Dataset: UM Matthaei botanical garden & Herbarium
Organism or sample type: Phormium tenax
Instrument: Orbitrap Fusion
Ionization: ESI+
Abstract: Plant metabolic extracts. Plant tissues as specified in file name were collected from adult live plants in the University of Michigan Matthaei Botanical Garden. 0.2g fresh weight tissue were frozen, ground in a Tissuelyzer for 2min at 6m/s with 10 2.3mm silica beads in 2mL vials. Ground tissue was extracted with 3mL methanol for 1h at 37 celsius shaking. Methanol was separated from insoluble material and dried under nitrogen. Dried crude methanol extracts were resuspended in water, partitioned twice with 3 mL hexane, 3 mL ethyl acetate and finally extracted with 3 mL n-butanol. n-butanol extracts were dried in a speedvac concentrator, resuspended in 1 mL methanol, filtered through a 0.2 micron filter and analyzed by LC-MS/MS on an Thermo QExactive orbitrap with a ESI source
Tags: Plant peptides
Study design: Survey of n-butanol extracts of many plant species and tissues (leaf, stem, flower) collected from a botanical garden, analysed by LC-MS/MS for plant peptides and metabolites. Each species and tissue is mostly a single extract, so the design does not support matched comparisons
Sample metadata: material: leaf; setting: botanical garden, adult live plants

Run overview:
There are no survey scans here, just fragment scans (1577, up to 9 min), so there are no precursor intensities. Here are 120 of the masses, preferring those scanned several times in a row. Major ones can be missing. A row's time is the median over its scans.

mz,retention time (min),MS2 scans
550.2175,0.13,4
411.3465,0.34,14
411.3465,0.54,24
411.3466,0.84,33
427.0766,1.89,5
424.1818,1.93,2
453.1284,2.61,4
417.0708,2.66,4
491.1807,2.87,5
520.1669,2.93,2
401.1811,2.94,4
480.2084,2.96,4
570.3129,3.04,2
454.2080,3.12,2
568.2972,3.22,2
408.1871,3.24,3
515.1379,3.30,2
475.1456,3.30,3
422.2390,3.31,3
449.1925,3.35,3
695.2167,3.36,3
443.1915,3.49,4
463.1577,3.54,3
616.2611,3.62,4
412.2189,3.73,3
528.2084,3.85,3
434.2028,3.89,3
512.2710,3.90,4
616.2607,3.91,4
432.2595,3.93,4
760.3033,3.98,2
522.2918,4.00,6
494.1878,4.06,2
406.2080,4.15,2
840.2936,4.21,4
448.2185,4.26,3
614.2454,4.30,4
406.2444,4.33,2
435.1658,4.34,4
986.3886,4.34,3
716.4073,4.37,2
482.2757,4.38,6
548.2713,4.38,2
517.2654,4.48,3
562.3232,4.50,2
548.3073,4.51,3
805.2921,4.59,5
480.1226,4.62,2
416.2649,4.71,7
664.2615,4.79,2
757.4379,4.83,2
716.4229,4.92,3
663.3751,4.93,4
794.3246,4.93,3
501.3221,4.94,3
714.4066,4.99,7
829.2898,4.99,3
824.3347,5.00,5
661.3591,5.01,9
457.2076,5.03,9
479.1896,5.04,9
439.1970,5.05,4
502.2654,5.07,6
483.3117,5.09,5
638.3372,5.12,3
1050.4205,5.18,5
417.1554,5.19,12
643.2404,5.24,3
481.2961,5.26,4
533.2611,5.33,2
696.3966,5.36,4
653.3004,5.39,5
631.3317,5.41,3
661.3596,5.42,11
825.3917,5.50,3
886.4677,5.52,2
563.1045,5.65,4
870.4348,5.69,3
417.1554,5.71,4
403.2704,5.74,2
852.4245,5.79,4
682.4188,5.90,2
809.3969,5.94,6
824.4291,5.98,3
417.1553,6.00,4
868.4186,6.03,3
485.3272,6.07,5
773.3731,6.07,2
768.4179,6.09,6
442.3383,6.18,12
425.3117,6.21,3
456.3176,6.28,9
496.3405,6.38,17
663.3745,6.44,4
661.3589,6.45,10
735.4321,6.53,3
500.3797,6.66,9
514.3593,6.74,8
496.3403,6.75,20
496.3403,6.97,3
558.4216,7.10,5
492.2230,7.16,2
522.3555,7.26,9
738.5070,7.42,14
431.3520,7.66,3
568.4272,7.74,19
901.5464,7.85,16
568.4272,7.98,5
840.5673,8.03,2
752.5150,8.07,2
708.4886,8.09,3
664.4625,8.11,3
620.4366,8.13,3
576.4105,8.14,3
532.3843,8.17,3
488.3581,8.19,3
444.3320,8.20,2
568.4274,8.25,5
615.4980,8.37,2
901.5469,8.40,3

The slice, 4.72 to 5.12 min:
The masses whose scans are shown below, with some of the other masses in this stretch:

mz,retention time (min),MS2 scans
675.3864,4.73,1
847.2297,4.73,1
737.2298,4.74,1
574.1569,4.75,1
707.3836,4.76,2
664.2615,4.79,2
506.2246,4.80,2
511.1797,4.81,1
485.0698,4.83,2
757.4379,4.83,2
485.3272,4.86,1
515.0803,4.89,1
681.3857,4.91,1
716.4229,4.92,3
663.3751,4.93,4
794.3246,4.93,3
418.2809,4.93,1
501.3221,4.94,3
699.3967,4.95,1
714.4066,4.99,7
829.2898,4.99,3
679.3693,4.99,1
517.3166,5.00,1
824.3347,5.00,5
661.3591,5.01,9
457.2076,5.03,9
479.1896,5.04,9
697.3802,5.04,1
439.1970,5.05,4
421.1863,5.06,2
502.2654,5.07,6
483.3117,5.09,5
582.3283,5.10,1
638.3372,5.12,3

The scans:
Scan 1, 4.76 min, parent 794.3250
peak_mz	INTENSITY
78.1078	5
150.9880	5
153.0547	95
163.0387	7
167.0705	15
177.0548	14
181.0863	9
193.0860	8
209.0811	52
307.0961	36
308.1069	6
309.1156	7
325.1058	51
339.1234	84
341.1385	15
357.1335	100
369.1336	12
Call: [M+NH4]+ of C38H48O17; a weak lead is COc1cc(C(O)C(CO)Oc2c(OC)cc(C3OC(c4cc(OC)c(O)c(OC)c4)C4COCC34)cc2OC)ccc1OC1OC(CO)C(O)C(O)C1O or something close to it. (p = 0.51).
Annotated peaks:
  369.1336: C21H21O6+
  357.1335: C20H21O6+
  341.1385: C20H21O5+
  339.1234: C20H19O5+
  308.1069: C22H14NO+
  307.0961: C19H15O4+
  209.0811: C11H13O4+
  193.0860: C11H13O3+
  181.0863: C10H13O3+
  177.0548: C10H9O3+
  167.0705: C9H11O3+
  163.0387: C9H7O3+
  153.0547: C8H9O3+

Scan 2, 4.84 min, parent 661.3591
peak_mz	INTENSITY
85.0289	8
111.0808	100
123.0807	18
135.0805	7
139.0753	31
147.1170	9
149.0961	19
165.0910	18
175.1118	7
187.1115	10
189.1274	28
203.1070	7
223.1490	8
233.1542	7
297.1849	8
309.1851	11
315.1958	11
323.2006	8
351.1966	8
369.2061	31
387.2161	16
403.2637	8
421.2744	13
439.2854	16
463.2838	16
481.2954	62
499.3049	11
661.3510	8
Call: Composition C36H53O11+; not identified further. (p = 1.00).
Annotated peaks:
  661.3510: precursor
  499.3049: C30H43O6+ loss of C6H10O5
  481.2954: C30H41O5+ loss of C6H12O6
  463.2838: C30H39O4+ loss of C6H14O7
  439.2854: C28H39O4+
  421.2744: C28H37O3+
  403.2637: C28H35O2+
  387.2161: C23H31O5+
  369.2061: C23H29O4+
  351.1966: C23H27O3+
  323.2006: C22H27O2+
  315.1958: C20H27O3+
  309.1851: C21H25O2+
  297.1849: C20H25O2+
  233.1542: C15H21O2+
  223.1490: C17H19+
  203.1070: C13H15O2+
  189.1274: C13H17O+
  187.1115: C13H15O+
  175.1118: C12H15O+
  165.0910: C10H13O2+
  149.0961: C10H13O+
  147.1170: C11H15+
  139.0753: C8H11O2+
  135.0805: C9H11O+
  123.0807: C8H11O+
  111.0808: C7H11O+
  85.0289: C4H5O2+

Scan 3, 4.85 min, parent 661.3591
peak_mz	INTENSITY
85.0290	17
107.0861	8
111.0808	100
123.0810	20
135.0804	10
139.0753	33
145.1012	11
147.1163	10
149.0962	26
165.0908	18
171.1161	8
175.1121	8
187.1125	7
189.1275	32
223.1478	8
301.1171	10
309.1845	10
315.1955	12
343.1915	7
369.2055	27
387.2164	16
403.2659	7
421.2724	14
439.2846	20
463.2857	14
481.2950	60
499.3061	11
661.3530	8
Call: Composition C36H53O11+; not identified further. (p = 1.00).
Annotated peaks:
  661.3530: precursor
  499.3061: C30H43O6+ loss of C6H10O5
  481.2950: C30H41O5+ loss of C6H12O6
  463.2857: C30H39O4+ loss of C6H14O7
  439.2846: C28H39O4+
  421.2724: C28H37O3+
  387.2164: C23H31O5+
  369.2055: C23H29O4+
  343.1915: C21H27O4+
  315.1955: C20H27O3+
  309.1845: C21H25O2+
  223.1478: C17H19+
  189.1275: C13H17O+
  187.1125: C13H15O+
  175.1121: C12H15O+
  171.1161: C13H15+
  165.0908: C10H13O2+
  149.0962: C10H13O+
  147.1163: C11H15+
  145.1012: C11H13+
  139.0753: C8H11O2+
  135.0804: C9H11O+
  123.0810: C8H11O+
  111.0808: C7H11O+
  107.0861: C8H11+
  85.0290: C4H5O2+

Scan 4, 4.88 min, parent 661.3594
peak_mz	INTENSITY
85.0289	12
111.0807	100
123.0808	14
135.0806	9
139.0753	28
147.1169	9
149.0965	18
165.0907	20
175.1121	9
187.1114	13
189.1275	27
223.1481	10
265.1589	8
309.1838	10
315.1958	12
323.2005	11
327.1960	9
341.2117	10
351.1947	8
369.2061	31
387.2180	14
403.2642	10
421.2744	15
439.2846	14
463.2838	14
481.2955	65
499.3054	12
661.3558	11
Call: Composition C36H53O11+; not identified further. (p = 1.00). Class: Steroids and steroid derivatives.
Annotated peaks:
  661.3558: precursor
  499.3054: C30H43O6+ loss of C6H10O5
  481.2955: C30H41O5+ loss of C6H12O6
  463.2838: C30H39O4+ loss of C6H14O7
  439.2846: C28H39O4+
  421.2744: C28H37O3+
  403.2642: C28H35O2+
  387.2180: C23H31O5+
  369.2061: C23H29O4+
  351.1947: C23H27O3+
  341.2117: C22H29O3+
  327.1960: C21H27O3+
  323.2005: C22H27O2+
  315.1958: C20H27O3+
  265.1589: C19H21O+
  223.1481: C17H19+
  189.1275: C13H17O+
  187.1114: C13H15O+
  175.1121: C12H15O+
  165.0907: C10H13O2+
  149.0965: C10H13O+
  147.1169: C11H15+
  139.0753: C8H11O2+
  135.0806: C9H11O+
  123.0808: C8H11O+
  111.0807: C7H11O+
  85.0289: C4H5O2+

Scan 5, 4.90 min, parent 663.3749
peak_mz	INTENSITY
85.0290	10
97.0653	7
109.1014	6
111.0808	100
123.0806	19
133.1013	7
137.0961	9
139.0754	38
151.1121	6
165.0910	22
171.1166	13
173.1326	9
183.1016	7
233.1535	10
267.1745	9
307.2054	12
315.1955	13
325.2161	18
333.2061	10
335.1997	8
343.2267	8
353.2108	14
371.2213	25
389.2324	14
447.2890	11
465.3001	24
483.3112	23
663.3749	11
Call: Composition C36H55O11+; not identified further. (p = 1.00).
Annotated peaks:
  663.3749: precursor
  483.3112: C30H43O5+ loss of C6H12O6
  465.3001: C30H41O4+ loss of C6H14O7
  389.2324: C23H33O5+
  371.2213: C23H31O4+
  353.2108: C23H29O3+
  343.2267: C22H31O3+
  335.1997: C23H27O2+
  333.2061: C20H29O4+
  325.2161: C22H29O2+
  315.1955: C20H27O3+
  307.2054: C22H27O+
  267.1745: C19H23O+
  233.1535: C15H21O2+
  183.1016: C10H15O3+
  173.1326: C13H17+
  171.1166: C13H15+
  165.0910: C10H13O2+
  151.1121: C10H15O+
  139.0754: C8H11O2+
  137.0961: C9H13O+
  133.1013: C10H13+
  123.0806: C8H11O+
  111.0808: C7H11O+
  109.1014: C8H13+
  97.0653: C6H9O+
  85.0290: C4H5O2+

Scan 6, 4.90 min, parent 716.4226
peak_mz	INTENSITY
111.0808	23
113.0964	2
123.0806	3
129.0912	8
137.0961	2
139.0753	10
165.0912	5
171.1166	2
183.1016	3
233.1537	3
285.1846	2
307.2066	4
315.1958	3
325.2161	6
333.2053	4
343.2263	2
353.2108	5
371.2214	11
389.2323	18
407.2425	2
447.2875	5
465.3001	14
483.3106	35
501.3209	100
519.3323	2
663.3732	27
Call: Ion C36H62NO13+, likely [M+NH4]+ of C36H58O13; structure open. Much of the strong signal is not assigned to this ion.

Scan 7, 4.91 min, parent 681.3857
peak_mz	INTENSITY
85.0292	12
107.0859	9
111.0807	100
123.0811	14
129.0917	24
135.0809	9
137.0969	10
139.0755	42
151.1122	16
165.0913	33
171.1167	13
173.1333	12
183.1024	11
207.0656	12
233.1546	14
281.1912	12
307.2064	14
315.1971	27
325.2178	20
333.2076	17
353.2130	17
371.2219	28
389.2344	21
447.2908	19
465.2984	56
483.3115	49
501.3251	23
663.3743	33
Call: Ion C36H57O12+, likely [M+H]+ of C36H56O12; structure open. (p = 0.91).
Annotated peaks:
  663.3743: C36H55O11+ loss of H2O
  483.3115: C30H43O5+ loss of C6H14O7
  371.2219: C23H31O4+
  307.2064: C22H27O+
  281.1912: C20H25O+
  233.1546: C15H21O2+
  207.0656: C11H11O4+
  183.1024: C10H15O3+
  173.1333: C13H17+
  171.1167: C13H15+
  165.0913: C10H13O2+
  151.1122: C10H15O+
  139.0755: C8H11O2+
  137.0969: C9H13O+
  135.0809: C9H11O+
  129.0917: C7H13O2+
  123.0811: C8H11O+
  111.0807: C7H11O+
  107.0859: C8H11+
  85.0292: C4H5O2+
Structure candidates for C36H56O12 [M+H]+, most likely first:
  CC(C)(O)C=CC(=O)C(C)(O)C1C(O)CC2(C)C3CC=C4C(CC(OC5OC(CO)C(O)C(O)C5O)C(O)C4(C)C)C3(C)C(=O)CC12C: 18%
  CC(C)(O)C=CC(=O)C(C)(O)C1C(O)CC2(C)C3CC=C4C(CC(O)C(OC5OC(CO)C(O)C(O)C5O)C4(C)C)C3(C)C(=O)CC12C (in silico): 14%
  something else: 68%

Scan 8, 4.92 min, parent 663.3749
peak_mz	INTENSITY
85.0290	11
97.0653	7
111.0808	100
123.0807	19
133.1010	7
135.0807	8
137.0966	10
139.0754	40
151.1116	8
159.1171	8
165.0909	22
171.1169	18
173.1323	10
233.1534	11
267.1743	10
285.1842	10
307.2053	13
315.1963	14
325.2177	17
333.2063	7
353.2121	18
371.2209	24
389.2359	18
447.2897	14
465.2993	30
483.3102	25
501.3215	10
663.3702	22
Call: Elutes with scan 6, and the two masses fit one molecule, C36H58O13, as [M+NH4]+ there and [M+H-2H2O]+ here. So this ion is probably C36H55O11+.
Annotated peaks:
  663.3702: precursor
  501.3215: C30H45O6+ loss of C6H10O5
  483.3102: C30H43O5+ loss of C6H12O6
  465.2993: C30H41O4+ loss of C6H14O7
  371.2209: C23H31O4+
  353.2121: C23H29O3+
  333.2063: C20H29O4+
  315.1963: C20H27O3+
  307.2053: C22H27O+
  285.1842: C19H25O2+
  267.1743: C19H23O+
  233.1534: C15H21O2+
  173.1323: C13H17+
  171.1169: C13H15+
  165.0909: C10H13O2+
  159.1171: C12H15+
  151.1116: C10H15O+
  139.0754: C8H11O2+
  137.0966: C9H13O+
  135.0807: C9H11O+
  133.1010: C10H13+
  123.0807: C8H11O+
  111.0808: C7H11O+
  97.0653: C6H9O+
  85.0290: C4H5O2+

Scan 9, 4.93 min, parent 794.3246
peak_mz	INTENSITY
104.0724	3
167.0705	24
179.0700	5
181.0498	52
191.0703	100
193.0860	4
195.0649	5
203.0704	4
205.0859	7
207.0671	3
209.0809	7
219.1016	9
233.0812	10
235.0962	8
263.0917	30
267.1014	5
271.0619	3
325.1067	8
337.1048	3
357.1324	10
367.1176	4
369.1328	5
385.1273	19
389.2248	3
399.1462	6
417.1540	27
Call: Ion C38H52NO17+, likely [M+NH4]+ of C38H48O17; structure open. (p = 0.94).
Annotated peaks:
  417.1540: C22H25O8+
  385.1273: C21H21O7+
  369.1328: C21H21O6+
  367.1176: C21H19O6+
  357.1324: C20H21O6+
  325.1067: C19H17O5+
  267.1014: C17H15O3+
  263.0917: C14H15O5+
  235.0962: C13H15O4+
  233.0812: C13H13O4+
  219.1016: C13H15O3+
  209.0809: C11H13O4+
  205.0859: C12H13O3+
  203.0704: C12H11O3+
  195.0649: C10H11O4+
  191.0703: C11H11O3+
  181.0498: C9H9O4+
  179.0700: C10H11O3+
  167.0705: C9H11O3+

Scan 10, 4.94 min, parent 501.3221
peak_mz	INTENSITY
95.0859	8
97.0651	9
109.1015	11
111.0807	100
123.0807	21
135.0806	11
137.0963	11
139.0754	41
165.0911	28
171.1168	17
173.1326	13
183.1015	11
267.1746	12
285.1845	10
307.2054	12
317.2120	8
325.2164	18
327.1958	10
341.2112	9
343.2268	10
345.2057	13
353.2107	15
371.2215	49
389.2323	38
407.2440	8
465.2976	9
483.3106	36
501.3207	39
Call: Composition C30H45O6+; not identified further. (p = 1.00).
Annotated peaks:
  501.3207: precursor
  483.3106: C30H43O5+ loss of H2O
  407.2440: C23H35O6+ loss of C7H10
  389.2323: C23H33O5+ loss of C7H12O
  371.2215: C23H31O4+ loss of C7H14O2
  353.2107: C23H29O3+ loss of C7H16O3
  345.2057: C21H29O4+ loss of C9H16O2
  343.2268: C22H31O3+ loss of C8H14O3
  341.2112: C22H29O3+ loss of C8H16O3
  327.1958: C21H27O3+ loss of C9H18O3
  325.2164: C22H29O2+ loss of C8H16O4
  317.2120: C20H29O3+ loss of C10H16O3
  307.2054: C22H27O+ loss of C8H18O5
  285.1845: C19H25O2+
  267.1746: C19H23O+
  183.1015: C10H15O3+
  173.1326: C13H17+
  171.1168: C13H15+
  165.0911: C10H13O2+
  139.0754: C8H11O2+
  137.0963: C9H13O+
  135.0806: C9H11O+
  123.0807: C8H11O+
  111.0807: C7H11O+
  109.1015: C8H13+
  97.0651: C6H9O+
  95.0859: C7H11+

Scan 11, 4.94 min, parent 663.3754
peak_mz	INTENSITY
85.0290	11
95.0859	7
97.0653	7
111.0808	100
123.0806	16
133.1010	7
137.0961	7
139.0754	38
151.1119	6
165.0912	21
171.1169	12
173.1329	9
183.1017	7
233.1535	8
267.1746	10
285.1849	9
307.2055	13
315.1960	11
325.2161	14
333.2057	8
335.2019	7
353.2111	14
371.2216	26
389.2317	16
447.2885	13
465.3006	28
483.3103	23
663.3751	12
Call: Comes out with scan 6, and the two masses fit one molecule, C36H58O13, as [M+NH4]+ there and [M+H-2H2O]+ here. The ion is then C36H55O11+.
Annotated peaks:
  663.3751: precursor
  483.3103: C30H43O5+ loss of C6H12O6
  465.3006: C30H41O4+ loss of C6H14O7
  389.2317: C23H33O5+
  371.2216: C23H31O4+
  353.2111: C23H29O3+
  335.2019: C23H27O2+
  333.2057: C20H29O4+
  325.2161: C22H29O2+
  315.1960: C20H27O3+
  307.2055: C22H27O+
  285.1849: C19H25O2+
  267.1746: C19H23O+
  233.1535: C15H21O2+
  183.1017: C10H15O3+
  173.1329: C13H17+
  171.1169: C13H15+
  165.0912: C10H13O2+
  151.1119: C10H15O+
  139.0754: C8H11O2+
  137.0961: C9H13O+
  133.1010: C10H13+
  123.0806: C8H11O+
  111.0808: C7H11O+
  97.0653: C6H9O+
  95.0859: C7H11+
  85.0290: C4H5O2+

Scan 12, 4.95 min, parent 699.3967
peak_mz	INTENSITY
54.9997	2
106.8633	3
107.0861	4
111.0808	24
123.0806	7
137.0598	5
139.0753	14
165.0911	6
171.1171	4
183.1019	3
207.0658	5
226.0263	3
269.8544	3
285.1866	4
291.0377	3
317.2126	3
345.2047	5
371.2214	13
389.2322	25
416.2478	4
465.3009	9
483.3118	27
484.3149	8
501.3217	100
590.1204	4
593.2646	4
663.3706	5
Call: Appears at about the same time as scan 6, and together they fit one molecule, C36H58O13, as [M+NH4]+ there and [M+H]+ here. So this ion is probably C36H59O13+.
Annotated peaks:
  501.3217: C30H45O6+ loss of C6H14O7
  389.2322: C23H33O5+
  371.2214: C23H31O4+
  207.0658: C11H11O4+
  171.1171: C13H15+
  165.0911: C10H13O2+
  139.0753: C8H11O2+
  137.0598: C8H9O2+
  123.0806: C8H11O+
  111.0808: C7H11O+

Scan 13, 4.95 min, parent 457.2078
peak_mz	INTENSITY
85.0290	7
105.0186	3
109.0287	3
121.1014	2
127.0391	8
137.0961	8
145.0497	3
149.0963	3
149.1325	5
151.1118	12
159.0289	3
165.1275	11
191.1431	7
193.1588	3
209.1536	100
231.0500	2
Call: Composition C22H33O10+; not identified further. (p = 0.99).
Annotated peaks:
  209.1536: C13H21O2+
  191.1431: C13H19O+
  165.1275: C11H17O+
  151.1118: C10H15O+
  149.1325: C11H17+
  137.0961: C9H13O+
  127.0391: C6H7O3+
  85.0290: C4H5O2+

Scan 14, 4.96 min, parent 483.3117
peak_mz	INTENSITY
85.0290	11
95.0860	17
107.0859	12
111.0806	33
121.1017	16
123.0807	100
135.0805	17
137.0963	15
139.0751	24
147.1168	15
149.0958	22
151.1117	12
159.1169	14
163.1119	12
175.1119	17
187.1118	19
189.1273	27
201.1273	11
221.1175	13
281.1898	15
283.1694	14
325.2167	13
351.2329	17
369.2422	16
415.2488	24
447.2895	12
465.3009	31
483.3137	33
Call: Tentative composition C30H43O5+. Possibly formed in the source. (p = 0.73).
Annotated peaks:
  483.3137: precursor
  465.3009: C30H41O4+ loss of H2O
  447.2895: C30H39O3+ loss of 2 H2O
  415.2488: C25H35O5+ loss of C5H8
  369.2422: C24H33O3+ loss of C6H10O2
  351.2329: C24H31O2+ loss of C6H12O3
  325.2167: C22H29O2+ loss of C8H14O3
  283.1694: C19H23O2+
  281.1898: C20H25O+
  221.1175: C13H17O3+
  201.1273: C14H17O+
  189.1273: C13H17O+
  187.1118: C13H15O+
  175.1119: C12H15O+
  163.1119: C11H15O+
  159.1169: C12H15+
  151.1117: C10H15O+
  149.0958: C10H13O+
  147.1168: C11H15+
  139.0751: C8H11O2+
  137.0963: C9H13O+
  135.0805: C9H11O+
  123.0807: C8H11O+
  121.1017: C9H13+
  111.0806: C7H11O+
  107.0859: C8H11+
  95.0860: C7H11+
  85.0290: C4H5O2+

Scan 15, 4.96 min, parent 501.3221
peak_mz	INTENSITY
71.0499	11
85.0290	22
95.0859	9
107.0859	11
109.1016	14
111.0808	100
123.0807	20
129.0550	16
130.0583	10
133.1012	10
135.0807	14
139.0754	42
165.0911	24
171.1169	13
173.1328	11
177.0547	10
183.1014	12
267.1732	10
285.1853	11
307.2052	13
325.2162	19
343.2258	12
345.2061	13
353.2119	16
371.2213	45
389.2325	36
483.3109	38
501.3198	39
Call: Composition C30H45O6+; not identified further. (p = 1.00). Class: Steroids and steroid derivatives.
Annotated peaks:
  501.3198: precursor
  483.3109: C30H43O5+ loss of H2O
  389.2325: C23H33O5+ loss of C7H12O
  371.2213: C23H31O4+ loss of C7H14O2
  353.2119: C23H29O3+ loss of C7H16O3
  345.2061: C21H29O4+ loss of C9H16O2
  343.2258: C22H31O3+ loss of C8H14O3
  325.2162: C22H29O2+ loss of C8H16O4
  307.2052: C22H27O+ loss of C8H18O5
  285.1853: C19H25O2+
  183.1014: C10H15O3+
  177.0547: C10H9O3+
  173.1328: C13H17+
  171.1169: C13H15+
  165.0911: C10H13O2+
  139.0754: C8H11O2+
  135.0807: C9H11O+
  133.1012: C10H13+
  129.0550: C6H9O3+
  123.0807: C8H11O+
  111.0808: C7H11O+
  109.1016: C8H13+
  107.0859: C8H11+
  95.0859: C7H11+
  85.0290: C4H5O2+
  71.0499: C4H7O+

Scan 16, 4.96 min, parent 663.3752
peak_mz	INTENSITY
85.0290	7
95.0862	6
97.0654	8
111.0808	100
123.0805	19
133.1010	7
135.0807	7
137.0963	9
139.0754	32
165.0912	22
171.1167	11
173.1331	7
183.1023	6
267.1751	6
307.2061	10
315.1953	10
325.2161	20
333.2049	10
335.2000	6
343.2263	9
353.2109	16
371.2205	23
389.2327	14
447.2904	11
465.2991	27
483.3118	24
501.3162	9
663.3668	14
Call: Elutes with scan 6, and the two masses fit one molecule, C36H58O13, as [M+NH4]+ there and [M+H-2H2O]+ here. That would make the ion C36H55O11+.
Annotated peaks:
  663.3668: precursor
  483.3118: C30H43O5+ loss of C6H12O6
  465.2991: C30H41O4+ loss of C6H14O7
  389.2327: C23H33O5+
  353.2109: C23H29O3+
  343.2263: C22H31O3+
  335.2000: C23H27O2+
  325.2161: C22H29O2+
  315.1953: C20H27O3+
  307.2061: C22H27O+
  267.1751: C19H23O+
  183.1023: C10H15O3+
  173.1331: C13H17+
  171.1167: C13H15+
  165.0912: C10H13O2+
  139.0754: C8H11O2+
  137.0963: C9H13O+
  135.0807: C9H11O+
  133.1010: C10H13+
  123.0805: C8H11O+
  111.0808: C7H11O+
  97.0654: C6H9O+
  95.0862: C7H11+
  85.0290: C4H5O2+

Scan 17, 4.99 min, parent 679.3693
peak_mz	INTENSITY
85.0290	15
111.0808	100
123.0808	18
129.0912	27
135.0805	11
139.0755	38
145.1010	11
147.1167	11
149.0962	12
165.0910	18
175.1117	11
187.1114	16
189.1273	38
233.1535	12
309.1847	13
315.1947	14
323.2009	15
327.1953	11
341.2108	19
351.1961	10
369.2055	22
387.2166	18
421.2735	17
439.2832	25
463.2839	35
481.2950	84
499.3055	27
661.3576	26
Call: Tentative: arvenin III (C36H54O12, [M+H]+), CC(C)(O)C=CC(=O)C(C)(O)C1C(O)CC2(C)C3CC=C4C(CC(OC5OC(CO)C(O)C(O)C5O)C(=O)C4(C)C)C3(C)C(=O)CC12C, or a close isomer.
Annotated peaks:
  661.3576: C36H53O11+ loss of H2O
  499.3055: C30H43O6+ loss of C6H12O6
  481.2950: C30H41O5+ loss of C6H14O7
  439.2832: C28H39O4+
  421.2735: C28H37O3+
  387.2166: C23H31O5+
  369.2055: C23H29O4+
  341.2108: C22H29O3+
  323.2009: C22H27O2+
  315.1947: C20H27O3+
  309.1847: C21H25O2+
  189.1273: C13H17O+
  187.1114: C13H15O+
  175.1117: C12H15O+
  165.0910: C10H13O2+
  149.0962: C10H13O+
  147.1167: C11H15+
  145.1010: C11H13+
  139.0755: C8H11O2+
  135.0805: C9H11O+
  129.0912: C7H13O2+
  123.0808: C8H11O+
  111.0808: C7H11O+
  85.0290: C4H5O2+

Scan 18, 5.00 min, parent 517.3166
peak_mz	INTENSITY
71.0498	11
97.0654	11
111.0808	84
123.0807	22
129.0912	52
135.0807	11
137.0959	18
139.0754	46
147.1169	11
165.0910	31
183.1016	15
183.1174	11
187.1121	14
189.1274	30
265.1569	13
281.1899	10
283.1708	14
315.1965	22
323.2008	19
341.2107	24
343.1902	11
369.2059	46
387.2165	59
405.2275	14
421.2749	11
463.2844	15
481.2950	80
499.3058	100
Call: Composition C30H45O7+; not identified further. (p = 1.00).
Annotated peaks:
  499.3058: C30H43O6+ loss of H2O
  481.2950: C30H41O5+ loss of 2 H2O
  463.2844: C30H39O4+ loss of 3 H2O
  421.2749: C28H37O3+
  405.2275: C23H33O6+ loss of C7H12O
  387.2165: C23H31O5+ loss of C7H14O2
  369.2059: C23H29O4+ loss of C7H16O3
  343.1902: C21H27O4+ loss of C9H18O3
  341.2107: C22H29O3+ loss of C8H16O4
  323.2008: C22H27O2+ loss of C8H18O5
  315.1965: C20H27O3+
  281.1899: C20H25O+
  189.1274: C13H17O+
  187.1121: C13H15O+
  183.1174: C14H15+
  183.1016: C10H15O3+
  165.0910: C10H13O2+
  147.1169: C11H15+
  139.0754: C8H11O2+
  137.0959: C9H13O+
  135.0807: C9H11O+
  129.0912: C7H13O2+
  123.0807: C8H11O+
  111.0808: C7H11O+
  97.0654: C6H9O+
  71.0498: C4H7O+

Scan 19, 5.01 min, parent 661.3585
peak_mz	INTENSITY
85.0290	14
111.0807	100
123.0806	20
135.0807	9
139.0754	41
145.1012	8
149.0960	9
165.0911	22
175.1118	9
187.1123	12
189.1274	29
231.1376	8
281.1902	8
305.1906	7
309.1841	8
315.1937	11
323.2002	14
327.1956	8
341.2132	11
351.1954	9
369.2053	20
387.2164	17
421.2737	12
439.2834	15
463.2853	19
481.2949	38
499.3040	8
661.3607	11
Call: Elutes with scan 17, and together they fit one molecule, C36H54O12, as [M+H]+ there and [M+H-H2O]+ here. That would make the ion C36H53O11+.
Annotated peaks:
  661.3607: precursor
  499.3040: C30H43O6+ loss of C6H10O5
  481.2949: C30H41O5+ loss of C6H12O6
  463.2853: C30H39O4+ loss of C6H14O7
  439.2834: C28H39O4+
  421.2737: C28H37O3+
  387.2164: C23H31O5+
  369.2053: C23H29O4+
  351.1954: C23H27O3+
  327.1956: C21H27O3+
  323.2002: C22H27O2+
  309.1841: C21H25O2+
  305.1906: C22H25O+
  281.1902: C20H25O+
  231.1376: C15H19O2+
  189.1274: C13H17O+
  187.1123: C13H15O+
  175.1118: C12H15O+
  165.0911: C10H13O2+
  149.0960: C10H13O+
  145.1012: C11H13+
  139.0754: C8H11O2+
  135.0807: C9H11O+
  123.0806: C8H11O+
  111.0807: C7H11O+
  85.0290: C4H5O2+

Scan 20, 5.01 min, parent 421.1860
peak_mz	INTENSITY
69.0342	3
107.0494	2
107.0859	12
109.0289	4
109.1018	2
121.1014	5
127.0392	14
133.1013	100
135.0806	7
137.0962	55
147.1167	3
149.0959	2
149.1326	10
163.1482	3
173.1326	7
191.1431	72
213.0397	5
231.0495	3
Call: Composition C22H29O8+; not identified further. (p = 0.93).
Annotated peaks:
  213.0397: C9H9O6+
  191.1431: C13H19O+
  173.1326: C13H17+
  149.1326: C11H17+
  137.0962: C9H13O+
  135.0806: C9H11O+
  133.1013: C10H13+
  127.0392: C6H7O3+
  121.1014: C9H13+
  107.0859: C8H11+

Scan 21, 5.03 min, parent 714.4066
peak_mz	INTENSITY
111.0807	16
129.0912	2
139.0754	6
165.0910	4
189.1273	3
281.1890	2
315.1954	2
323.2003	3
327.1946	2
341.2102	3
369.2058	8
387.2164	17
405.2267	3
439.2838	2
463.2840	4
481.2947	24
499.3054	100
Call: Ion C36H60NO13+, likely [M+NH4]+ of C36H56O13; structure open. Much of the strong signal is not assigned to this ion.

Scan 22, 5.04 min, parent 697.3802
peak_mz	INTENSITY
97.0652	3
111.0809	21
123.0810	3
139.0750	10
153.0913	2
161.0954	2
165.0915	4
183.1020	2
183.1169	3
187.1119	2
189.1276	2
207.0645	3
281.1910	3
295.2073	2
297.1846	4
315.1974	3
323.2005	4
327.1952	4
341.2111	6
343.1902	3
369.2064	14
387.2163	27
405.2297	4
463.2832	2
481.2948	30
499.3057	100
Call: Comes out with scan 21, and together they fit one molecule, C36H56O13, as [M+NH4]+ there and [M+H]+ here. The ion is then C36H57O13+.
Annotated peaks:
  499.3057: C30H43O6+ loss of C6H14O7
  387.2163: C23H31O5+
  369.2064: C23H29O4+
  341.2111: C22H29O3+
  323.2005: C22H27O2+
  139.0750: C8H11O2+
  111.0809: C7H11O+

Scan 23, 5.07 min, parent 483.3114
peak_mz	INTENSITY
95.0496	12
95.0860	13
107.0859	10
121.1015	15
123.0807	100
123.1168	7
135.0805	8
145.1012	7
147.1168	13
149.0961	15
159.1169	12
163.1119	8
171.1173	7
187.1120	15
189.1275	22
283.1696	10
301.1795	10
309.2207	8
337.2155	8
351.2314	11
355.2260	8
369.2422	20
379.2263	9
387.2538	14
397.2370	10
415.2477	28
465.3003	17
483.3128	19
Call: Composition C30H43O5+; not identified further. Possibly formed in the source. (p = 1.00).
Annotated peaks:
  483.3128: precursor
  465.3003: C30H41O4+ loss of H2O
  415.2477: C25H35O5+ loss of C5H8
  397.2370: C25H33O4+ loss of C5H10O
  387.2538: C24H35O4+ loss of C6H8O
  379.2263: C25H31O3+ loss of C5H12O2
  369.2422: C24H33O3+ loss of C6H10O2
  355.2260: C23H31O3+ loss of C7H12O2
  351.2314: C24H31O2+ loss of C6H12O3
  337.2155: C23H29O2+ loss of C7H14O3
  309.2207: C22H29O+ loss of C8H14O4
  301.1795: C19H25O3+ loss of C11H18O2
  283.1696: C19H23O2+
  189.1275: C13H17O+
  187.1120: C13H15O+
  171.1173: C13H15+
  163.1119: C11H15O+
  159.1169: C12H15+
  149.0961: C10H13O+
  147.1168: C11H15+
  145.1012: C11H13+
  135.0805: C9H11O+
  123.1168: C9H15+
  123.0807: C8H11O+
  121.1015: C9H13+
  107.0859: C8H11+
  95.0860: C7H11+
  95.0496: C6H7O+

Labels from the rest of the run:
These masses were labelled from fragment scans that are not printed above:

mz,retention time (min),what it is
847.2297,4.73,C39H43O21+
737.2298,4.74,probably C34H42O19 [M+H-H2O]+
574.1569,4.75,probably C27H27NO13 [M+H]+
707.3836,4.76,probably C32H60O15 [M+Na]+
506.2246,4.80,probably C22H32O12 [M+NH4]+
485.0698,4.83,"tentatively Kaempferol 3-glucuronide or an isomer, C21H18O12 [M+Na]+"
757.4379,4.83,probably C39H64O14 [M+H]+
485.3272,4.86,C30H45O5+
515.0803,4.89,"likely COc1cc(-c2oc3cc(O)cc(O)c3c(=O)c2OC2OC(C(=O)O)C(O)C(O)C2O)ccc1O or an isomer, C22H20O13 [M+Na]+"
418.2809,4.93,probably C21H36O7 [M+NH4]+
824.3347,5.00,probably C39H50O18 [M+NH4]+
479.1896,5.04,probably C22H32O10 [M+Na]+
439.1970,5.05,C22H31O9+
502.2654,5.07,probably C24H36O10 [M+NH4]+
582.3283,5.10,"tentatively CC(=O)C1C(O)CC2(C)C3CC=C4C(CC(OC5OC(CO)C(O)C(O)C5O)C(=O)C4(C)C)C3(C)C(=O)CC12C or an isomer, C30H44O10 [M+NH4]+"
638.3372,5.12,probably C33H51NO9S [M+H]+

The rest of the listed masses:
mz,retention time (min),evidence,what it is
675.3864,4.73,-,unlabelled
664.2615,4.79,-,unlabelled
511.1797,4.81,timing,probably [M+Na]+ of the molecule that gives 506.2246 (C22H32O12)
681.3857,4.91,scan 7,probably C36H56O12 [M+H]+
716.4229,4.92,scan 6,probably C36H58O13 [M+NH4]+ (the spectrum may be mixed)
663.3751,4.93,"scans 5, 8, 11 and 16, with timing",probably [M+H-2H2O]+ of the molecule that gives 716.4229 (C36H58O13)
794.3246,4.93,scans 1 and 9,"tentatively COc1cc(C(O)C(CO)Oc2c(OC)cc(C3OC(c4cc(OC)c(O)c(OC)c4)C4COCC34)cc2OC)ccc1OC1OC(CO)C(O)C(O)C1O or an isomer, C38H48O17 [M+NH4]+"
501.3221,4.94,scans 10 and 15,C30H45O6+
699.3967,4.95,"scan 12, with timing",probably [M+H]+ of the molecule that gives 716.4229 (C36H58O13)
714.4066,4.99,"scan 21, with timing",probably [M+NH4]+ of the molecule that gives 697.3802 (C36H56O13)
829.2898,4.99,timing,probably [M+Na]+ of the molecule that gives 824.3347 (C39H50O18)
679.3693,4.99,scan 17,"tentatively arvenin III or an isomer, C36H54O12 [M+H]+"
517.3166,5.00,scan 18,C30H45O7+
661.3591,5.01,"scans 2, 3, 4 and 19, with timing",probably [M+H-H2O]+ of the molecule that gives 679.3693 (tentatively arvenin III or an isomer)
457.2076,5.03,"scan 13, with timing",probably [M+H]+ of the molecule that gives 479.1896 (C22H32O10)
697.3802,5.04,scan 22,probably C36H56O13 [M+H]+
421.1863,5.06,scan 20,C22H29O8+
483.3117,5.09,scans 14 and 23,tentatively C30H43O5+

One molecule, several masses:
- At 4.80 min, 2 masses probably come from one molecule, C22H32O12: 506.2246 [M+NH4]+ and 511.1797 [M+Na]+.
- At 4.92 min, 3 masses probably come from one molecule, C36H58O13: 716.4229 [M+NH4]+, 699.3967 [M+H]+ and 663.3751 [M+H-2H2O]+.
- At 4.99 min, 2 masses probably come from one molecule, tentatively arvenin III or an isomer (C36H54O12): 679.3693 [M+H]+ and 661.3591 [M+H-H2O]+.
- At 5.00 min, 2 masses probably come from one molecule, C39H50O18: 824.3347 [M+NH4]+ and 829.2898 [M+Na]+.
- At 5.04 min, 2 masses probably come from one molecule, C22H32O10: 479.1896 [M+Na]+ and 457.2076 [M+H]+.
- At 5.04 min, 2 masses probably come from one molecule, C36H56O13: 697.3802 [M+H]+ and 714.4066 [M+NH4]+.